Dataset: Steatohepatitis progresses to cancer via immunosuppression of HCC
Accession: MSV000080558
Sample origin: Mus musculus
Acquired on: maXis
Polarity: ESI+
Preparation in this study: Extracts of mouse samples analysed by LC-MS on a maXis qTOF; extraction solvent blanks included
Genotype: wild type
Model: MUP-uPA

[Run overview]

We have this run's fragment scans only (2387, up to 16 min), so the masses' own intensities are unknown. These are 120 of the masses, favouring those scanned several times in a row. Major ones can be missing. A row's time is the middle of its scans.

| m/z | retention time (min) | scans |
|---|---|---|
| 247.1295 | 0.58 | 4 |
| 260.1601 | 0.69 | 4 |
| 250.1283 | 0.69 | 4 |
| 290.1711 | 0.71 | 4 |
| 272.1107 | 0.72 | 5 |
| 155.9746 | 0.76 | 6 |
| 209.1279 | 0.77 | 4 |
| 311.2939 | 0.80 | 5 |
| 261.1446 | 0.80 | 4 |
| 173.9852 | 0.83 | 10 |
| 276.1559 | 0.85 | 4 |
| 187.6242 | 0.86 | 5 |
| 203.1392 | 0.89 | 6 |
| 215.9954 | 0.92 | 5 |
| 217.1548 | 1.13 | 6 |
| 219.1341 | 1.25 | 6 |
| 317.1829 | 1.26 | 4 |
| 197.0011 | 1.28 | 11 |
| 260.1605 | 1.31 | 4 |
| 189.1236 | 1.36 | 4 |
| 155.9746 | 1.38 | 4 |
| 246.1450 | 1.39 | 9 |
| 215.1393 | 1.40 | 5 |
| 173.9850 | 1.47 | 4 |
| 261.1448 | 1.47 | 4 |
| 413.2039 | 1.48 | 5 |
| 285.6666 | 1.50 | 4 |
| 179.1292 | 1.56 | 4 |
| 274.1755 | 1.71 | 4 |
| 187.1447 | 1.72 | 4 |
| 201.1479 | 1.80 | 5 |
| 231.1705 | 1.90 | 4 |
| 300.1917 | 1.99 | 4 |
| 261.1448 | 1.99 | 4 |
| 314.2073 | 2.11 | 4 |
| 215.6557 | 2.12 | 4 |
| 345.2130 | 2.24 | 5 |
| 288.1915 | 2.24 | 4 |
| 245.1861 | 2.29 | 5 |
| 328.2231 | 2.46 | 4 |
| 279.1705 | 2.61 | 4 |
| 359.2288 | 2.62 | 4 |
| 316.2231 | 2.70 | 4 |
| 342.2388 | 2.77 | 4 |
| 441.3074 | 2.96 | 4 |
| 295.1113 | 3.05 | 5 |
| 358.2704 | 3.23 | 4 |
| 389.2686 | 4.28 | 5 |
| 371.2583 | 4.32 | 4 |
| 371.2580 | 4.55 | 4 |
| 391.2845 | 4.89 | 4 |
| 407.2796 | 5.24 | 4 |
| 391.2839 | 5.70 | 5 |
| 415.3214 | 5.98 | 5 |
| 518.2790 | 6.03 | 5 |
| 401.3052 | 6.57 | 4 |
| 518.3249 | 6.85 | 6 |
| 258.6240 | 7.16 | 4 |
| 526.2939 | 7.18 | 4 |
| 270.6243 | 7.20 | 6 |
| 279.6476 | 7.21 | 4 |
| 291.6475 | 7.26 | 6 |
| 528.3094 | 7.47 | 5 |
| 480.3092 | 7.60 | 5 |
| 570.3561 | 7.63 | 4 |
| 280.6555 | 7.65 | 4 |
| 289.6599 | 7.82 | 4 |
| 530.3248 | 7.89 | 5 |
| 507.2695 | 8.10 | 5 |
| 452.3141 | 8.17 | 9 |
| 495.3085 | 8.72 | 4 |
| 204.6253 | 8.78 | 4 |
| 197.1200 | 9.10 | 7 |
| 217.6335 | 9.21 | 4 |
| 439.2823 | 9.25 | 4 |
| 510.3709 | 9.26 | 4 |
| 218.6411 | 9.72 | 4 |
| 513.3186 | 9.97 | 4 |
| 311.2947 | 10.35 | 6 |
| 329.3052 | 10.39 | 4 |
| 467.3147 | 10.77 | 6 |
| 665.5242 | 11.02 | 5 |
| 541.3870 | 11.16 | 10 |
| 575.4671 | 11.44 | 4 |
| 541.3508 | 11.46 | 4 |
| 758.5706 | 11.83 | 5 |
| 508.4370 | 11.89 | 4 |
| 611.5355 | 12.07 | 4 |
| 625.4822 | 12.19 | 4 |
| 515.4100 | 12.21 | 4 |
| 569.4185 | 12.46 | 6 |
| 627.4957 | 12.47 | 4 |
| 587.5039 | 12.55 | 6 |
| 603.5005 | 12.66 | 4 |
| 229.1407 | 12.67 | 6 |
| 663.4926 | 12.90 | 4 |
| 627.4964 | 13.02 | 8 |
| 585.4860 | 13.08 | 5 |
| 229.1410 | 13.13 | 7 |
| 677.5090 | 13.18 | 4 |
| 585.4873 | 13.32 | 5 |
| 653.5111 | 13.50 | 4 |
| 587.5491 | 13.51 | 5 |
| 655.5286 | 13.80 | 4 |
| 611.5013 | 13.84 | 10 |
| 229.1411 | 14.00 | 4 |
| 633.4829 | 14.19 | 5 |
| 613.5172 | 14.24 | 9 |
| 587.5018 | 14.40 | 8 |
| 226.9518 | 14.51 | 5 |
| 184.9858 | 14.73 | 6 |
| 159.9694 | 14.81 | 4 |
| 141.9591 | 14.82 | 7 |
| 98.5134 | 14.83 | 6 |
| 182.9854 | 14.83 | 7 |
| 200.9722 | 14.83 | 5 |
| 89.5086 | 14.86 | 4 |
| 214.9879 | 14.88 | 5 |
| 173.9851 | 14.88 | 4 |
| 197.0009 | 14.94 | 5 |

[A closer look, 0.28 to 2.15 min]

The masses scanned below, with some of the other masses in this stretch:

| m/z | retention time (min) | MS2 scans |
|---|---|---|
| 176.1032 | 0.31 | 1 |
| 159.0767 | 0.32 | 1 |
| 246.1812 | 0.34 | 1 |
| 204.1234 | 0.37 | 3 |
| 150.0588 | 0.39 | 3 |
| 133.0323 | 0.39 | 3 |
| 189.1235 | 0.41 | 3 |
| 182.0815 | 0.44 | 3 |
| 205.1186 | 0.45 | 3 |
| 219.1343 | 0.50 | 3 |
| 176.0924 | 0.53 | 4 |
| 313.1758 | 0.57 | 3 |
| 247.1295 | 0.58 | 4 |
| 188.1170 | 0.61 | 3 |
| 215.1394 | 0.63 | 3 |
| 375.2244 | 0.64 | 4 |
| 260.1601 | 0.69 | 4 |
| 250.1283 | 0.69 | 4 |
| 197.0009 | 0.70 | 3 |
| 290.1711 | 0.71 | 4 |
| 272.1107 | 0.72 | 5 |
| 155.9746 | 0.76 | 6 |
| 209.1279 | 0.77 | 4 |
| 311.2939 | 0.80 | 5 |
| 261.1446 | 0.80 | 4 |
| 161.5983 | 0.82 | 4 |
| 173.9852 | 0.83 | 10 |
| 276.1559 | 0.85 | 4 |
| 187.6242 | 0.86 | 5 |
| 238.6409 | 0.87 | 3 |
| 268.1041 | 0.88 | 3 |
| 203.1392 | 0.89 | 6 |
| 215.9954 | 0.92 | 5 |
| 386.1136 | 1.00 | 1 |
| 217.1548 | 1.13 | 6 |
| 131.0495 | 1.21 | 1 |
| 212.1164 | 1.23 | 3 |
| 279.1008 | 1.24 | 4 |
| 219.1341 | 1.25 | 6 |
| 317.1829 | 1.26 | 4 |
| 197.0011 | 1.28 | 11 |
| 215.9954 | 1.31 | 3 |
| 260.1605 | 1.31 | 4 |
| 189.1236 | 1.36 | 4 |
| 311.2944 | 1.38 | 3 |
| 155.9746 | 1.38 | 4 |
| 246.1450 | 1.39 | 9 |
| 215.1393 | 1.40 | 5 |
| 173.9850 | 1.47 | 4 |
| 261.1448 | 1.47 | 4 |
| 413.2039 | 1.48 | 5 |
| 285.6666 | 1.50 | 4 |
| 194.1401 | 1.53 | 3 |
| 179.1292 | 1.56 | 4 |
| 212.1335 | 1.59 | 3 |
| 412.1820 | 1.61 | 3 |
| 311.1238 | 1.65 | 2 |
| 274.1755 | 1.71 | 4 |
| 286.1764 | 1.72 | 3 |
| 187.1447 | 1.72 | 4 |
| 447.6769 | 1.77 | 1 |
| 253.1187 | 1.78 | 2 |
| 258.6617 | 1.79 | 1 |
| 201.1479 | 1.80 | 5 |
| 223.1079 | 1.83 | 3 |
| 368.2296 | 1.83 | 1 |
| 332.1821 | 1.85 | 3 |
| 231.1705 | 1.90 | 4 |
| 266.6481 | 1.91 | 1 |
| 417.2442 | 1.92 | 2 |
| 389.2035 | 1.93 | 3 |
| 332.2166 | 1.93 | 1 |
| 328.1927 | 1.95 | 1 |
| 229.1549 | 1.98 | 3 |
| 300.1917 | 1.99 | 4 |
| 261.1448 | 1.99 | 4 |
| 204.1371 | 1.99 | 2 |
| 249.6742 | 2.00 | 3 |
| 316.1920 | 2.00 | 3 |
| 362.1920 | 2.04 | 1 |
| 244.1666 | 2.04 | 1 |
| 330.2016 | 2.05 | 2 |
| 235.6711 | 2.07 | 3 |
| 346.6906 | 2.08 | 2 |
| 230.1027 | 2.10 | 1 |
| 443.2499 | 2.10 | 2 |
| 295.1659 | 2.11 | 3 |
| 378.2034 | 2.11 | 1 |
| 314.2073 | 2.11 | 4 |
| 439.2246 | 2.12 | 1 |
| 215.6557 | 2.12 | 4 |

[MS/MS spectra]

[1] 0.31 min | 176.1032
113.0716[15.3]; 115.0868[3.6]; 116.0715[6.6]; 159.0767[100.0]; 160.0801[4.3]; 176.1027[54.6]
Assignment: [M+H]+ of Citrulline (C6H13N3O3); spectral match. C(N)(CCCNC(N)=O)C(=O)O Regioisomers cannot be ruled out by MS2.
Peak formulas, by exact mass:
176.1027 = C6H14N3O3+ precursor
159.0767 = C6H11N2O3+ (NH3 lost)
116.0715 = C5H10NO2+ (CH4N2O lost)
115.0868 = C5H11N2O+ (CH3NO2 lost)
113.0716 = C5H9N2O+ (CH5NO2 lost)

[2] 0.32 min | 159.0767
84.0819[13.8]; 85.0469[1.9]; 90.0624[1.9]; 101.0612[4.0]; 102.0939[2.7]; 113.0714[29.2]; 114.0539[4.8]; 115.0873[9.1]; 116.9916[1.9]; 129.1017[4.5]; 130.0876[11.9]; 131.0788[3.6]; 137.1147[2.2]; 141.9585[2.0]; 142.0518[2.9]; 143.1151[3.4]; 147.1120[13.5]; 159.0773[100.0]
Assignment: Comes out with scan 1, and the two masses fit one molecule, C6H13N3O3, as [M+H]+ there and [M+H-NH3]+ here. The ion is then C6H11N2O3+.
Peak formulas, by exact mass:
159.0773 = C6H11N2O3+ precursor
115.0873 = C5H11N2O+ (CO2 lost)
113.0714 = C5H9N2O+ (CH2O2 lost)
84.0819 = C5H10N+ (CHNO3 lost)

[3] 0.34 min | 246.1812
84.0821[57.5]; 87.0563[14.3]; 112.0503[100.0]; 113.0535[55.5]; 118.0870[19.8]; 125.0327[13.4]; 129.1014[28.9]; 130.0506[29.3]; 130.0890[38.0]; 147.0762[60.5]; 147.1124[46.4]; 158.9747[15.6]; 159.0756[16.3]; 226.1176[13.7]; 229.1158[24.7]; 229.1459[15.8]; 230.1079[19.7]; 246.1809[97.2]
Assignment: Best ion formula, uncertain: C11H24N3O3+.

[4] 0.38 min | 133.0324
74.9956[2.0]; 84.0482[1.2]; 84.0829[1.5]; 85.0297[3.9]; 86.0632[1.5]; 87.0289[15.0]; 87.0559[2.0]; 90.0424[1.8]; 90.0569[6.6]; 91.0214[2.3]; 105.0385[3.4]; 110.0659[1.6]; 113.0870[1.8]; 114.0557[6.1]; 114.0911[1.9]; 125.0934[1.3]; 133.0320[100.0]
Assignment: Ion formula C5H9O2S+; adduct and structure open. A better scan would help confirm this.

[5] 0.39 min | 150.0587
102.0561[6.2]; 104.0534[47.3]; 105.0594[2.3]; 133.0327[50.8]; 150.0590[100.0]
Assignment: C5H11NO2S, seen as [M+H]+; assigned to Methionine, CSCCC(N)C(=O)O. (p = 0.91). Likely class: Carboxylic acids and derivatives.
Peak formulas, by exact mass:
150.0590 = C5H12NO2S+ precursor
133.0327 = C5H9O2S+ (NH3 lost)
104.0534 = C4H10NS+ (CH2O2 lost)
102.0561 = C4H8NO2+ (CH4S lost)
Structure candidates for C5H11NO2S [M+H]+, most likely first:
Methionine, CSCCC(N)C(=O)O (0.91)
not listed (0.09)

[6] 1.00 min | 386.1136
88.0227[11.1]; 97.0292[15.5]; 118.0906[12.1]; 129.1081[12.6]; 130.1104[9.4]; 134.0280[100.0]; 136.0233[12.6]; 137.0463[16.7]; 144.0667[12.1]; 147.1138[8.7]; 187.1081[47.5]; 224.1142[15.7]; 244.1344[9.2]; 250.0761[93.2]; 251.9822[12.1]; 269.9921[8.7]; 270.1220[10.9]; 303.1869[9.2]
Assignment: [M+H]+ of C14H19N5O6S, probably NC(CCSCC1OC(n2cnc3c(O)ncnc32)C(O)C1O)C(=O)O. (p = 0.82). Likely class: 5'-deoxyribonucleosides.
Peak formulas, by exact mass:
270.1220 = C12H18N2O5+•
187.1081 = C8H15N2O3+ (C6H5N3O3S lost)
147.1138 = C6H15N2O2+
144.0667 = C6H10NO3+
137.0463 = C5H5N4O+
134.0280 = C4H8NO2S+
97.0292 = C5H5O2+
88.0227 = C3H6NS+
Structure candidates for C14H19N5O6S [M+H]+, most likely first:
NC(CCSCC1OC(n2cnc3c(O)ncnc32)C(O)C1O)C(=O)O (0.82)
not listed (0.18)

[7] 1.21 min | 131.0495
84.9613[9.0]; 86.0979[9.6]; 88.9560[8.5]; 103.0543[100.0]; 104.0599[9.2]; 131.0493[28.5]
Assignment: Ion formula C9H7O+; adduct and structure open. (p = 1.00).
Peak formulas, by exact mass:
131.0493 = C9H7O+ precursor
103.0543 = C8H7+ (CO lost)

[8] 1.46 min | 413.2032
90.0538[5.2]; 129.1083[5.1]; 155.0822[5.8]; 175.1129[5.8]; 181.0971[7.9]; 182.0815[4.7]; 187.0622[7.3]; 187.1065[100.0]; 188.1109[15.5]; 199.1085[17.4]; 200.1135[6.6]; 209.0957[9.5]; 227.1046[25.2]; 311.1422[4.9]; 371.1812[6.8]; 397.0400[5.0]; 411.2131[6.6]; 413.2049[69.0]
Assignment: Ion formula C18H29N4O7+; adduct and structure open. A better scan would help confirm this.

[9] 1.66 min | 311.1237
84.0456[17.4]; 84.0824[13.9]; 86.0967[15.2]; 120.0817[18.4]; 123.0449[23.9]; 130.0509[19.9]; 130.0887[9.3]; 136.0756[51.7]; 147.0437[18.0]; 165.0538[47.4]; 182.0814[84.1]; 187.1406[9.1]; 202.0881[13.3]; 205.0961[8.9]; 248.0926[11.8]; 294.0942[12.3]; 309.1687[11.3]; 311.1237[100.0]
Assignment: [M+H]+ of C14H18N2O6, probably Glutamyltyrosine, NC(CCC(=O)NC(Cc1ccc(O)cc1)C(=O)O)C(=O)O. (p = 0.82). Likely class: Carboxylic acids and derivatives.
Peak formulas, by exact mass:
311.1237 = C14H19N2O6+ precursor
248.0926 = C13H14NO4+ (CH5NO2 lost)
182.0814 = C9H12NO3+ (C5H7NO3 lost)
147.0437 = C9H7O2+ (C5H12N2O4 lost)
136.0756 = C8H10NO+ tyrosine immonium
130.0509 = C5H8NO3+ (C9H11NO3 lost)
123.0449 = C7H7O2+ (C7H12N2O4 lost)
120.0817 = C8H10N+ phenylalanine immonium
86.0967 = C5H12N+
84.0456 = C4H6NO+
Structure candidates for C14H18N2O6 [M+H]+, most likely first:
Glutamyltyrosine, NC(CCC(=O)NC(Cc1ccc(O)cc1)C(=O)O)C(=O)O (0.82)
not listed (0.18)

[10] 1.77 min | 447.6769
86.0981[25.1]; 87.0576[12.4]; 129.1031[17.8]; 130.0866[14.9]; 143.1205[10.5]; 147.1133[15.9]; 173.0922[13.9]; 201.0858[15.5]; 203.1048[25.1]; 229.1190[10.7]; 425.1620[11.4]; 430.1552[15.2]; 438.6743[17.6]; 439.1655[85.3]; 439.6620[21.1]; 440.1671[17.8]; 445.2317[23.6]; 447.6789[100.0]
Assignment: Fragments with one fitting formula: 173.0922 C7H13N2O3+, 147.1133 C6H15N2O2+, 130.0866 C6H12NO2+, 129.1031 C6H13N2O+. No formula scored well. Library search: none.

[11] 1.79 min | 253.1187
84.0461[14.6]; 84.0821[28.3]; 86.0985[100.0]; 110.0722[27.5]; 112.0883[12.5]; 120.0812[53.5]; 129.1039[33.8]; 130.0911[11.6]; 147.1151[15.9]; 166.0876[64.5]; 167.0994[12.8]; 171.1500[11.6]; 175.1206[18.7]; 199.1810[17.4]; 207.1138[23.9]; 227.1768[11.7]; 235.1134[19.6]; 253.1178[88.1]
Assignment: Ion formula C12H17N2O4+; adduct and structure open. A better scan would help confirm this.

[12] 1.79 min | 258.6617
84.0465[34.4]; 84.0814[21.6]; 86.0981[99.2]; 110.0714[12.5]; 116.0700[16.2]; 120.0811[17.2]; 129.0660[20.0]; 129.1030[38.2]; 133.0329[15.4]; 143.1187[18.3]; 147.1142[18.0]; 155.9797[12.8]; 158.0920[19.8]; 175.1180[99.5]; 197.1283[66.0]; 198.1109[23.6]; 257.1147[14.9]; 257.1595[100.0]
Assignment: No formula scored well. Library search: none.

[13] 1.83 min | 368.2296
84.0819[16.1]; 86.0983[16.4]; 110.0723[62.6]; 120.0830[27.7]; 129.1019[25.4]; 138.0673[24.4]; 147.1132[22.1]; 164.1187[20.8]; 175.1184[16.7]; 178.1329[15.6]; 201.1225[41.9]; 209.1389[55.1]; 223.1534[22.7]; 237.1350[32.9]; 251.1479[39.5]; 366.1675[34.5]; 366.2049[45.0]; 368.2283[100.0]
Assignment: Ion formula C17H30N5O4+; adduct and structure open. (p = 0.93).
Peak formulas, by exact mass:
368.2283 = C17H30N5O4+ precursor
237.1350 = C11H17N4O2+ (C6H13NO2 lost)
164.1187 = C9H14N3+
147.1132 = C6H15N2O2+
138.0673 = C6H8N3O+
129.1019 = C6H13N2O+
110.0723 = C5H8N3+
84.0819 = C5H10N+
Structure candidates for C17H29N5O4 [M+H]+, most likely first:
CC(C)CC(N)C(=O)NC(Cc1cnc[nH]1)C(=O)NC(C(=O)O)C(C)C (0.07)
CCC(C)C(NC(=O)C(N)Cc1cnc[nH]1)C(=O)NC(C(=O)O)C(C)C (0.05)
CCC(C)C(N)C(=O)NC(Cc1cnc[nH]1)C(=O)NC(C(=O)O)C(C)C (0.03)
not listed (0.85)

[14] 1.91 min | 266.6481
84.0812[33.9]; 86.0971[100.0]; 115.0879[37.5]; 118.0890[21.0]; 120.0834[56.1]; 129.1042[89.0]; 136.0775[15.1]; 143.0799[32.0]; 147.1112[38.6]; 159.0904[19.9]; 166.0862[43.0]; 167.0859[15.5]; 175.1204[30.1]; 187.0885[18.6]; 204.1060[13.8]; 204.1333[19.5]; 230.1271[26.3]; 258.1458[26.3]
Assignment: No formula scored well. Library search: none.

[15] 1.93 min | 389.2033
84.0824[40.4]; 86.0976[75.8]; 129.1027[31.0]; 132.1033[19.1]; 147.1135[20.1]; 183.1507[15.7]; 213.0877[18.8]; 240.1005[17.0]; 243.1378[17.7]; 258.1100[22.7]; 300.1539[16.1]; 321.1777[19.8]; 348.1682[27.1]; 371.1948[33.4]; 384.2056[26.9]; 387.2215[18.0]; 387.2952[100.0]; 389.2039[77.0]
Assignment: Likely formula C16H28N4O7 ([M+H]+, ion C16H29N4O7+). (p = 0.71).
Peak formulas, by exact mass:
389.2039 = C16H29N4O7+ precursor
371.1948 = C16H27N4O6+ (H2O lost)
321.1777 = C12H25N4O6+ (C4H4O lost)
258.1100 = C10H16N3O5+ (C6H13NO2 lost)
243.1378 = C14H17N3O+•
213.0877 = C9H13N2O4+ (C7H16N2O3 lost)
183.1507 = C10H19N2O+
147.1135 = C6H15N2O2+
132.1033 = C6H14NO2+
129.1027 = C6H13N2O+
86.0976 = C5H12N+

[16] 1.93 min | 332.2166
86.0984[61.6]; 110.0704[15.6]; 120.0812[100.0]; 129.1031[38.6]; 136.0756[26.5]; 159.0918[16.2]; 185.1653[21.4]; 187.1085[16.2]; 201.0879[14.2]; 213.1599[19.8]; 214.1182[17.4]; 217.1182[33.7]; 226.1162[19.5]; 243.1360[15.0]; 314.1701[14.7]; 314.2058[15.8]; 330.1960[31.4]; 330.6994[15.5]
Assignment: Precursor loses H2O to 314.2058. Fragments with one fitting formula: 159.0918 C10H11N2+, 129.1031 C6H13N2O+, 120.0812 C8H10N+. No formula scored well. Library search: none.

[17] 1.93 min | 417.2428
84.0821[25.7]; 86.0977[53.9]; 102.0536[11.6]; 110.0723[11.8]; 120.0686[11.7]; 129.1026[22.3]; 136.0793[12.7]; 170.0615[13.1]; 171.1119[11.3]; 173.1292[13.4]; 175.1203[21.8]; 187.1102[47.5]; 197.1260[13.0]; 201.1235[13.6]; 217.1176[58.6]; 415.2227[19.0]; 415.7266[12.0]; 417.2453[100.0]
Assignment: Fragments with one fitting formula: 173.1292 C8H17N2O2+, 129.1026 C6H13N2O+. No formula scored well. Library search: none.

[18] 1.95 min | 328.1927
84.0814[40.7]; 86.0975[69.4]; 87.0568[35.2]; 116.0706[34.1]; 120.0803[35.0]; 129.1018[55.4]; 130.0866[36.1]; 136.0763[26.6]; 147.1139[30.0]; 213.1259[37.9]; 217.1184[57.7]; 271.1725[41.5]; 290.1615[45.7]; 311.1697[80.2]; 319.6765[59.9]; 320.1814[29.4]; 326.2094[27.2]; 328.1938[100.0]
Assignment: Fragments with one fitting formula: 136.0763 C8H10NO+, 130.0866 C6H12NO2+, 116.0706 C5H10NO2+, 84.0814 C5H10N+. No formula scored well. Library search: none.

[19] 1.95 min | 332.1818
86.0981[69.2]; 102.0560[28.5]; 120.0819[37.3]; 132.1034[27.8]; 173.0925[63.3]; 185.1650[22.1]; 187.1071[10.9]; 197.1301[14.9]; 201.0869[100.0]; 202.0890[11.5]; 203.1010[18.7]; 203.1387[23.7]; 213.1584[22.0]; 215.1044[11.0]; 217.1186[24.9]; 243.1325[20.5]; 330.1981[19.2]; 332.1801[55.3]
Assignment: Precursor loses C5H7NO3 to 203.1387. Fragments with one fitting formula: 173.0925 C7H13N2O3+. No formula scored well. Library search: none.

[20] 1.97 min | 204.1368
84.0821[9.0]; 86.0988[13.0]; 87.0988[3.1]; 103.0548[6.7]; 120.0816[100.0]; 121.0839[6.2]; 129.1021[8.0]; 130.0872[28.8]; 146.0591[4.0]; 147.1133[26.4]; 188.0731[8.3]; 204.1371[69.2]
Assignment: Fragments with one fitting formula: 130.0872 C6H12NO2+. No formula scored well. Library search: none.

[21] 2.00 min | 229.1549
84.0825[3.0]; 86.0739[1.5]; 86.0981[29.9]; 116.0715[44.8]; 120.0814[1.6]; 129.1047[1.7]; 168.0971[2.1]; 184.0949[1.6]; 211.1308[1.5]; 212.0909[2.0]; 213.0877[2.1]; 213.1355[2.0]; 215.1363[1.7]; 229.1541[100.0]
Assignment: Likely formula C11H20N2O3 ([M+H]+, ion C11H21N2O3+). (p = 0.92). Likely class: Carboxylic acids and derivatives. A better scan would help confirm this.
Peak formulas, by exact mass:
229.1541 = C11H21N2O3+ precursor
116.0715 = C5H10NO2+ (C6H11NO lost)

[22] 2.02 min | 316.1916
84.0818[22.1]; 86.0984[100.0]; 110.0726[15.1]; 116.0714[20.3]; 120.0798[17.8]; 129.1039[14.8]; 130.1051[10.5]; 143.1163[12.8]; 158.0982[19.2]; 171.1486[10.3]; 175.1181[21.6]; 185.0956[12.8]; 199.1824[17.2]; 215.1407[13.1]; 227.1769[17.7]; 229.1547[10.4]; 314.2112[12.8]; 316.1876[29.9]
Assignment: Fragments with one fitting formula: 116.0714 C5H10NO2+. No formula scored well. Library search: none.

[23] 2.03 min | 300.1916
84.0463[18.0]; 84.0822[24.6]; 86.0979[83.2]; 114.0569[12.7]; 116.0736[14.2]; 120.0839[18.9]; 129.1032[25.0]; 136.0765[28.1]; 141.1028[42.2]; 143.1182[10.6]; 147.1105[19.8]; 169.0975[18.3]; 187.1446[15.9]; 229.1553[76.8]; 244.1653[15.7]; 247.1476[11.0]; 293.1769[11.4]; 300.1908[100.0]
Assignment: Fragments with one fitting formula: 169.0975 C8H13N2O2+, 143.1182 C7H15N2O+, 141.1028 C7H13N2O+, 136.0765 C8H10NO+. No formula scored well. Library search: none.

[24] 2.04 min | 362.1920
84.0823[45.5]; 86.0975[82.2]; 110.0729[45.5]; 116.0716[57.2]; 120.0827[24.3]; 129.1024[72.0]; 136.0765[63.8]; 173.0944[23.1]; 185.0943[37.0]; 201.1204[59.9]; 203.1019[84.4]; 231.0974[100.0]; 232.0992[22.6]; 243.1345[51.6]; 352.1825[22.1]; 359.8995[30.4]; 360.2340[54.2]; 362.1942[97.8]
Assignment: Ion formula C15H28N3O7+; adduct and structure open. A better scan would help confirm this.

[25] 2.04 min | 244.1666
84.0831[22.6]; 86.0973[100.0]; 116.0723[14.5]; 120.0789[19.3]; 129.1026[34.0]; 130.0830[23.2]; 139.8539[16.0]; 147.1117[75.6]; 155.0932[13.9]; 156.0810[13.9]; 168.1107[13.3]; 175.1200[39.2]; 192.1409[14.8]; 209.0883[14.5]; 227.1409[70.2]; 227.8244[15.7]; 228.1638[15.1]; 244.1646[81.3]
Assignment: Precursor loses NH3 to 227.1409. Fragments with one fitting formula: 129.1026 C6H13N2O+. No formula scored well. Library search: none.

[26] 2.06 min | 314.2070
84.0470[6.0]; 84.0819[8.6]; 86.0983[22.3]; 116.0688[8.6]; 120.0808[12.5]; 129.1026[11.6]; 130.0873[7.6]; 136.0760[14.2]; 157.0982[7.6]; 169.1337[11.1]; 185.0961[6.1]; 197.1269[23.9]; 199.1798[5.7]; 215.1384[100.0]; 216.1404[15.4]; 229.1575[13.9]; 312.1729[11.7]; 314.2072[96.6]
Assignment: Best ion formula, uncertain: C15H28N3O4+. A better scan would help confirm this.

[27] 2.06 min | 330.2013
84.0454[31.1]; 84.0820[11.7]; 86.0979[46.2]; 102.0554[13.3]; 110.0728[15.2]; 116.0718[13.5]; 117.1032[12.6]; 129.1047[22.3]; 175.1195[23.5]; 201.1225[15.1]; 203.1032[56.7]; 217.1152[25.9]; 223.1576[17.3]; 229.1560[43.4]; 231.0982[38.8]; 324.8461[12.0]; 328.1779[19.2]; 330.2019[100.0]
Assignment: Best ion formula, uncertain: C15H28N3O5+. A better scan would help confirm this.

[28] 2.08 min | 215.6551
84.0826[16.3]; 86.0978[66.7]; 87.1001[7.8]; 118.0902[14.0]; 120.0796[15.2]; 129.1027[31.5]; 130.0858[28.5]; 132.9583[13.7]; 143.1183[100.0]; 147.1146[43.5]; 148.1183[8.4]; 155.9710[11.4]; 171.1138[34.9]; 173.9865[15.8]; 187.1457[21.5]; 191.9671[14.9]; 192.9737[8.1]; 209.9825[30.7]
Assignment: No formula scored well. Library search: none.

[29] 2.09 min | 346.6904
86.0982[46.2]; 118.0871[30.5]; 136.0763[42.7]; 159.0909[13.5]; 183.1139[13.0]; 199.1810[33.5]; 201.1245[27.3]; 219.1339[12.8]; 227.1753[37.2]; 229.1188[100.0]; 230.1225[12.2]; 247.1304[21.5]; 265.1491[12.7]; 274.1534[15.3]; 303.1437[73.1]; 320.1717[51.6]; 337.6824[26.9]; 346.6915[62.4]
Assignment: Fragments with one fitting formula: 136.0763 C8H10NO+, 118.0871 C5H12NO2+. No formula scored well. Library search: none.

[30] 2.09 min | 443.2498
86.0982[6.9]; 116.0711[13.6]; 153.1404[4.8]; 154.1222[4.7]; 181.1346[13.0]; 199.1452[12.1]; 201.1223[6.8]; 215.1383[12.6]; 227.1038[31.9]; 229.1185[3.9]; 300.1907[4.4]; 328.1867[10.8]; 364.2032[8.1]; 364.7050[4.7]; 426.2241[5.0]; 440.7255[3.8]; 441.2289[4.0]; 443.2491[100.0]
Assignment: Likely formula C20H34N4O7 ([M+H]+, ion C20H35N4O7+). (p = 0.78).
Peak formulas, by exact mass:
443.2491 = C20H35N4O7+ precursor
426.2241 = C20H32N3O7+ (NH3 lost)
328.1867 = C15H26N3O5+ (C5H9NO2 lost)
229.1185 = C10H17N2O4+
227.1038 = C10H15N2O4+
199.1452 = C10H19N2O2+
181.1346 = C10H17N2O+
116.0711 = C5H10NO2+

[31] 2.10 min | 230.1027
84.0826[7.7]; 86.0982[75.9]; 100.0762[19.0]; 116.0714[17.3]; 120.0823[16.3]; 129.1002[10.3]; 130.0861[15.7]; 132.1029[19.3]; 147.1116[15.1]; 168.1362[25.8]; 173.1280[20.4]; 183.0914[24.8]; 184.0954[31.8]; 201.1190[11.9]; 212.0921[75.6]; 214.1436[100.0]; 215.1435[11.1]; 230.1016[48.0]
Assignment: Best ion formula, uncertain: C10H16NO5+. A better scan would help confirm this. Much of the strong signal is not assigned to this ion.

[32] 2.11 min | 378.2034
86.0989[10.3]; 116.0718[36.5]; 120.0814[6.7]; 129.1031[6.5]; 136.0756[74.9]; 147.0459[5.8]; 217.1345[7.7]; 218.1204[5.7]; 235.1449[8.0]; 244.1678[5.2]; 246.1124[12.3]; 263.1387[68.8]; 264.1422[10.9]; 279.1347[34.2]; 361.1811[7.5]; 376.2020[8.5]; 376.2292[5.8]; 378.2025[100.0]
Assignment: [M+H]+ of C19H27N3O5; a weak lead is Val-Tyr-Pro, CC(C)C(N)C(=O)NC(Cc1ccc(O)cc1)C(=O)N1CCCC1C(=O)O or something close to it. (p = 0.52). Likely class: Carboxylic acids and derivatives.
Peak formulas, by exact mass:
378.2025 = C19H28N3O5+ precursor
279.1347 = C14H19N2O4+ (C5H9NO lost)
246.1124 = C14H16NO3+ (C5H12N2O2 lost)
235.1449 = C13H19N2O2+ (C6H9NO3 lost)
217.1345 = C13H17N2O+ (C6H11NO4 lost)
136.0756 = C8H10NO+
129.1031 = C6H13N2O+
120.0814 = C8H10N+
116.0718 = C5H10NO2+
Structure candidates for C19H27N3O5 [M+H]+, most likely first:
Val-Tyr-Pro, CC(C)C(N)C(=O)NC(Cc1ccc(O)cc1)C(=O)N1CCCC1C(=O)O (0.13)
NCCCCC(=O)NC(Cc1ccc(O)cc1)C(=O)N1CCCC1C(=O)O (in silico) (0.11)
Tyr-Val-Pro, CC(C)C(NC(=O)C(N)Cc1ccc(O)cc1)C(=O)N1CCCC1C(=O)O (0.07)
not listed (0.69)

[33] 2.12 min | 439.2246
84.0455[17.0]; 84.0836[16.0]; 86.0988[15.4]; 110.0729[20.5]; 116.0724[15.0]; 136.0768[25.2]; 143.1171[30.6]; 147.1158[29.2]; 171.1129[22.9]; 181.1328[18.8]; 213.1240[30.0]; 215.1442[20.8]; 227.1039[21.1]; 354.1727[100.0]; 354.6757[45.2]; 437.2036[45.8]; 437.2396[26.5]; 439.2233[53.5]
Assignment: No formula scored well. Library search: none.

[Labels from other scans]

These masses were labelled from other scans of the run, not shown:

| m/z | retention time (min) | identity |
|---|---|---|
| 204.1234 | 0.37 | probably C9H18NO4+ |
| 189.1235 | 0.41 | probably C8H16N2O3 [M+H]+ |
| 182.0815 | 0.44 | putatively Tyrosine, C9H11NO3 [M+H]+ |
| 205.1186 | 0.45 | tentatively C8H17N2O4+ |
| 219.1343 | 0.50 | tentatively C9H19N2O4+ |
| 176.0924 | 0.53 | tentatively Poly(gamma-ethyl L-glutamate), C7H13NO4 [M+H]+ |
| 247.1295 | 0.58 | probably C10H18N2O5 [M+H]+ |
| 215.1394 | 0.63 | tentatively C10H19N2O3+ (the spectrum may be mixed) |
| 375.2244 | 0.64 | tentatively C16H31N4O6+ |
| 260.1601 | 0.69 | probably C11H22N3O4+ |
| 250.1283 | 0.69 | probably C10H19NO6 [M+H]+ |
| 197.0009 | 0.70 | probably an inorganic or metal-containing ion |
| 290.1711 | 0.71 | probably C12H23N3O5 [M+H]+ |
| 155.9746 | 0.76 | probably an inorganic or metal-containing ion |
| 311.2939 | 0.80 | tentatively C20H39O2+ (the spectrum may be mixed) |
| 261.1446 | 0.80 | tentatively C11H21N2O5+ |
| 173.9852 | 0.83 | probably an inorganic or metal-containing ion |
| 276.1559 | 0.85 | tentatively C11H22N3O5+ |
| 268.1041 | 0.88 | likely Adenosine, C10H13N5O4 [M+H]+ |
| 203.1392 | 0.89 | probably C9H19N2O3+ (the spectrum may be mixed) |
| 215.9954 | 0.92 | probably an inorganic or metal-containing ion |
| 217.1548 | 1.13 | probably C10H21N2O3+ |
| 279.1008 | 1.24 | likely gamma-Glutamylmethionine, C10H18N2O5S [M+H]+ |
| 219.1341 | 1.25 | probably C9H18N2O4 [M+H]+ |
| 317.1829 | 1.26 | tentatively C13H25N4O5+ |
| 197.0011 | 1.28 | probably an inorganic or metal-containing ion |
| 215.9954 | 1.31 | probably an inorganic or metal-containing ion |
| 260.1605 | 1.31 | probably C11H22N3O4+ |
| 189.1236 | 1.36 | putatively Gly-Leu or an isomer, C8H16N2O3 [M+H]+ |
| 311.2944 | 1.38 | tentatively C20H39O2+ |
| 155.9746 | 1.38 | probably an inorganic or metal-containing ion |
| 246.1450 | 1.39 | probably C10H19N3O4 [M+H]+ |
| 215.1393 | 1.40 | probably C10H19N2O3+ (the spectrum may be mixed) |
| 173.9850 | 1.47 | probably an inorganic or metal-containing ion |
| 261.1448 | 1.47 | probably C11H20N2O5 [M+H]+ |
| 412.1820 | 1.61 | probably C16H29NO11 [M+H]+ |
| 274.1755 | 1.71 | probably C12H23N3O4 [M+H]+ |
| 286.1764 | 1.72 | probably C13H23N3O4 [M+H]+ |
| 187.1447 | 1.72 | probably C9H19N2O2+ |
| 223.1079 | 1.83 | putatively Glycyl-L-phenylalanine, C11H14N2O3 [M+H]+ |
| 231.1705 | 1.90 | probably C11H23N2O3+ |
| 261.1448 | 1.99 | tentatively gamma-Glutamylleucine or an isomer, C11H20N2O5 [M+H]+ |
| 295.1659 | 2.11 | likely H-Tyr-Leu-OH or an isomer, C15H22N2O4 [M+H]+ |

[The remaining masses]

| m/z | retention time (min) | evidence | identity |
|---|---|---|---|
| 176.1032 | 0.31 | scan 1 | putatively Citrulline, C6H13N3O3 [M+H]+ |
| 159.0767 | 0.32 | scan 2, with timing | probably [M+H-NH3]+ of the molecule that gives 176.1032 (putatively Citrulline) |
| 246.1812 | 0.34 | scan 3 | tentatively C11H24N3O3+ |
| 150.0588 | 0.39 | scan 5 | Methionine, C5H11NO2S [M+H]+ |
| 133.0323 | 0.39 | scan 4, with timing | probably [M+H-NH3]+ of the molecule that gives 150.0588 (Methionine) |
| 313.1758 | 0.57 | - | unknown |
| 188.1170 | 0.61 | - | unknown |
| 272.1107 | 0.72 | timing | probably [M+Na]+ of the molecule that gives 250.1283 (C10H19NO6) |
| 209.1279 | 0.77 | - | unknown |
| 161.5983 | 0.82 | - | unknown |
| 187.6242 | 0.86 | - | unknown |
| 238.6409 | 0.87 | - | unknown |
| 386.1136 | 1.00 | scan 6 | likely NC(CCSCC1OC(n2cnc3c(O)ncnc32)C(O)C1O)C(=O)O, C14H19N5O6S [M+H]+ |
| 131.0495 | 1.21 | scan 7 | C9H7O+ |
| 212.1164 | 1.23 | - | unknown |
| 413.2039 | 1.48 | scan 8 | probably C18H29N4O7+ |
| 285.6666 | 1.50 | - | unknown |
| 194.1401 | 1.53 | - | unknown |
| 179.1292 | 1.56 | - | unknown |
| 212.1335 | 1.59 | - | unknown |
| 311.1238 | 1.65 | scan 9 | likely Glutamyltyrosine, C14H18N2O6 [M+H]+ |
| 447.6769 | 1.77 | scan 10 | unknown |
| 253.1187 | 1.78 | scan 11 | probably C12H17N2O4+ |
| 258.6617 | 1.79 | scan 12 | unknown |
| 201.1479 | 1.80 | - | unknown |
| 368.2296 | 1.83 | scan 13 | C17H30N5O4+ |
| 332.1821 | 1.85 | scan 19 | unknown |
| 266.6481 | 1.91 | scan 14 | unknown |
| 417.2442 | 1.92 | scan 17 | unknown |
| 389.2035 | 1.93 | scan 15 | probably C16H28N4O7 [M+H]+ |
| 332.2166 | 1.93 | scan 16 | unknown |
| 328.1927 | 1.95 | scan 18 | unknown |
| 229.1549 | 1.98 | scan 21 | probably C11H20N2O3 [M+H]+ |
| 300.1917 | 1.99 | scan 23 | unknown |
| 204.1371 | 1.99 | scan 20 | unknown |
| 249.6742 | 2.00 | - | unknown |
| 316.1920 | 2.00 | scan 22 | unknown |
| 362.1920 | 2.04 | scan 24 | probably C15H28N3O7+ |
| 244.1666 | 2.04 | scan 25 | unknown |
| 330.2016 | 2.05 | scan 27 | tentatively C15H28N3O5+ |
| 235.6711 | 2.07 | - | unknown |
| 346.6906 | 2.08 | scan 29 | unknown |
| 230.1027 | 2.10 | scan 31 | tentatively C10H16NO5+ (the spectrum may be mixed) |
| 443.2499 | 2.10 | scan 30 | probably C20H34N4O7 [M+H]+ |
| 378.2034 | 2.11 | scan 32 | tentatively Val-Tyr-Pro or an isomer, C19H27N3O5 [M+H]+ |
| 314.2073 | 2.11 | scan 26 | tentatively C15H28N3O4+ |
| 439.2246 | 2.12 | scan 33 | unknown |
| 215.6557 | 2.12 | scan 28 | unknown |

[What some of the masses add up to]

- At 0.31 min, 2 masses probably come from one molecule, putatively Citrulline (C6H13N3O3): 176.1032 [M+H]+ and 159.0767 [M+H-NH3]+.
- At 0.39 min, 2 masses probably come from one molecule, Methionine (C5H11NO2S): 150.0588 [M+H]+ and 133.0323 [M+H-NH3]+.
- At 0.69 min, 2 masses probably come from one molecule, C10H19NO6: 250.1283 [M+H]+ and 272.1107 [M+Na]+.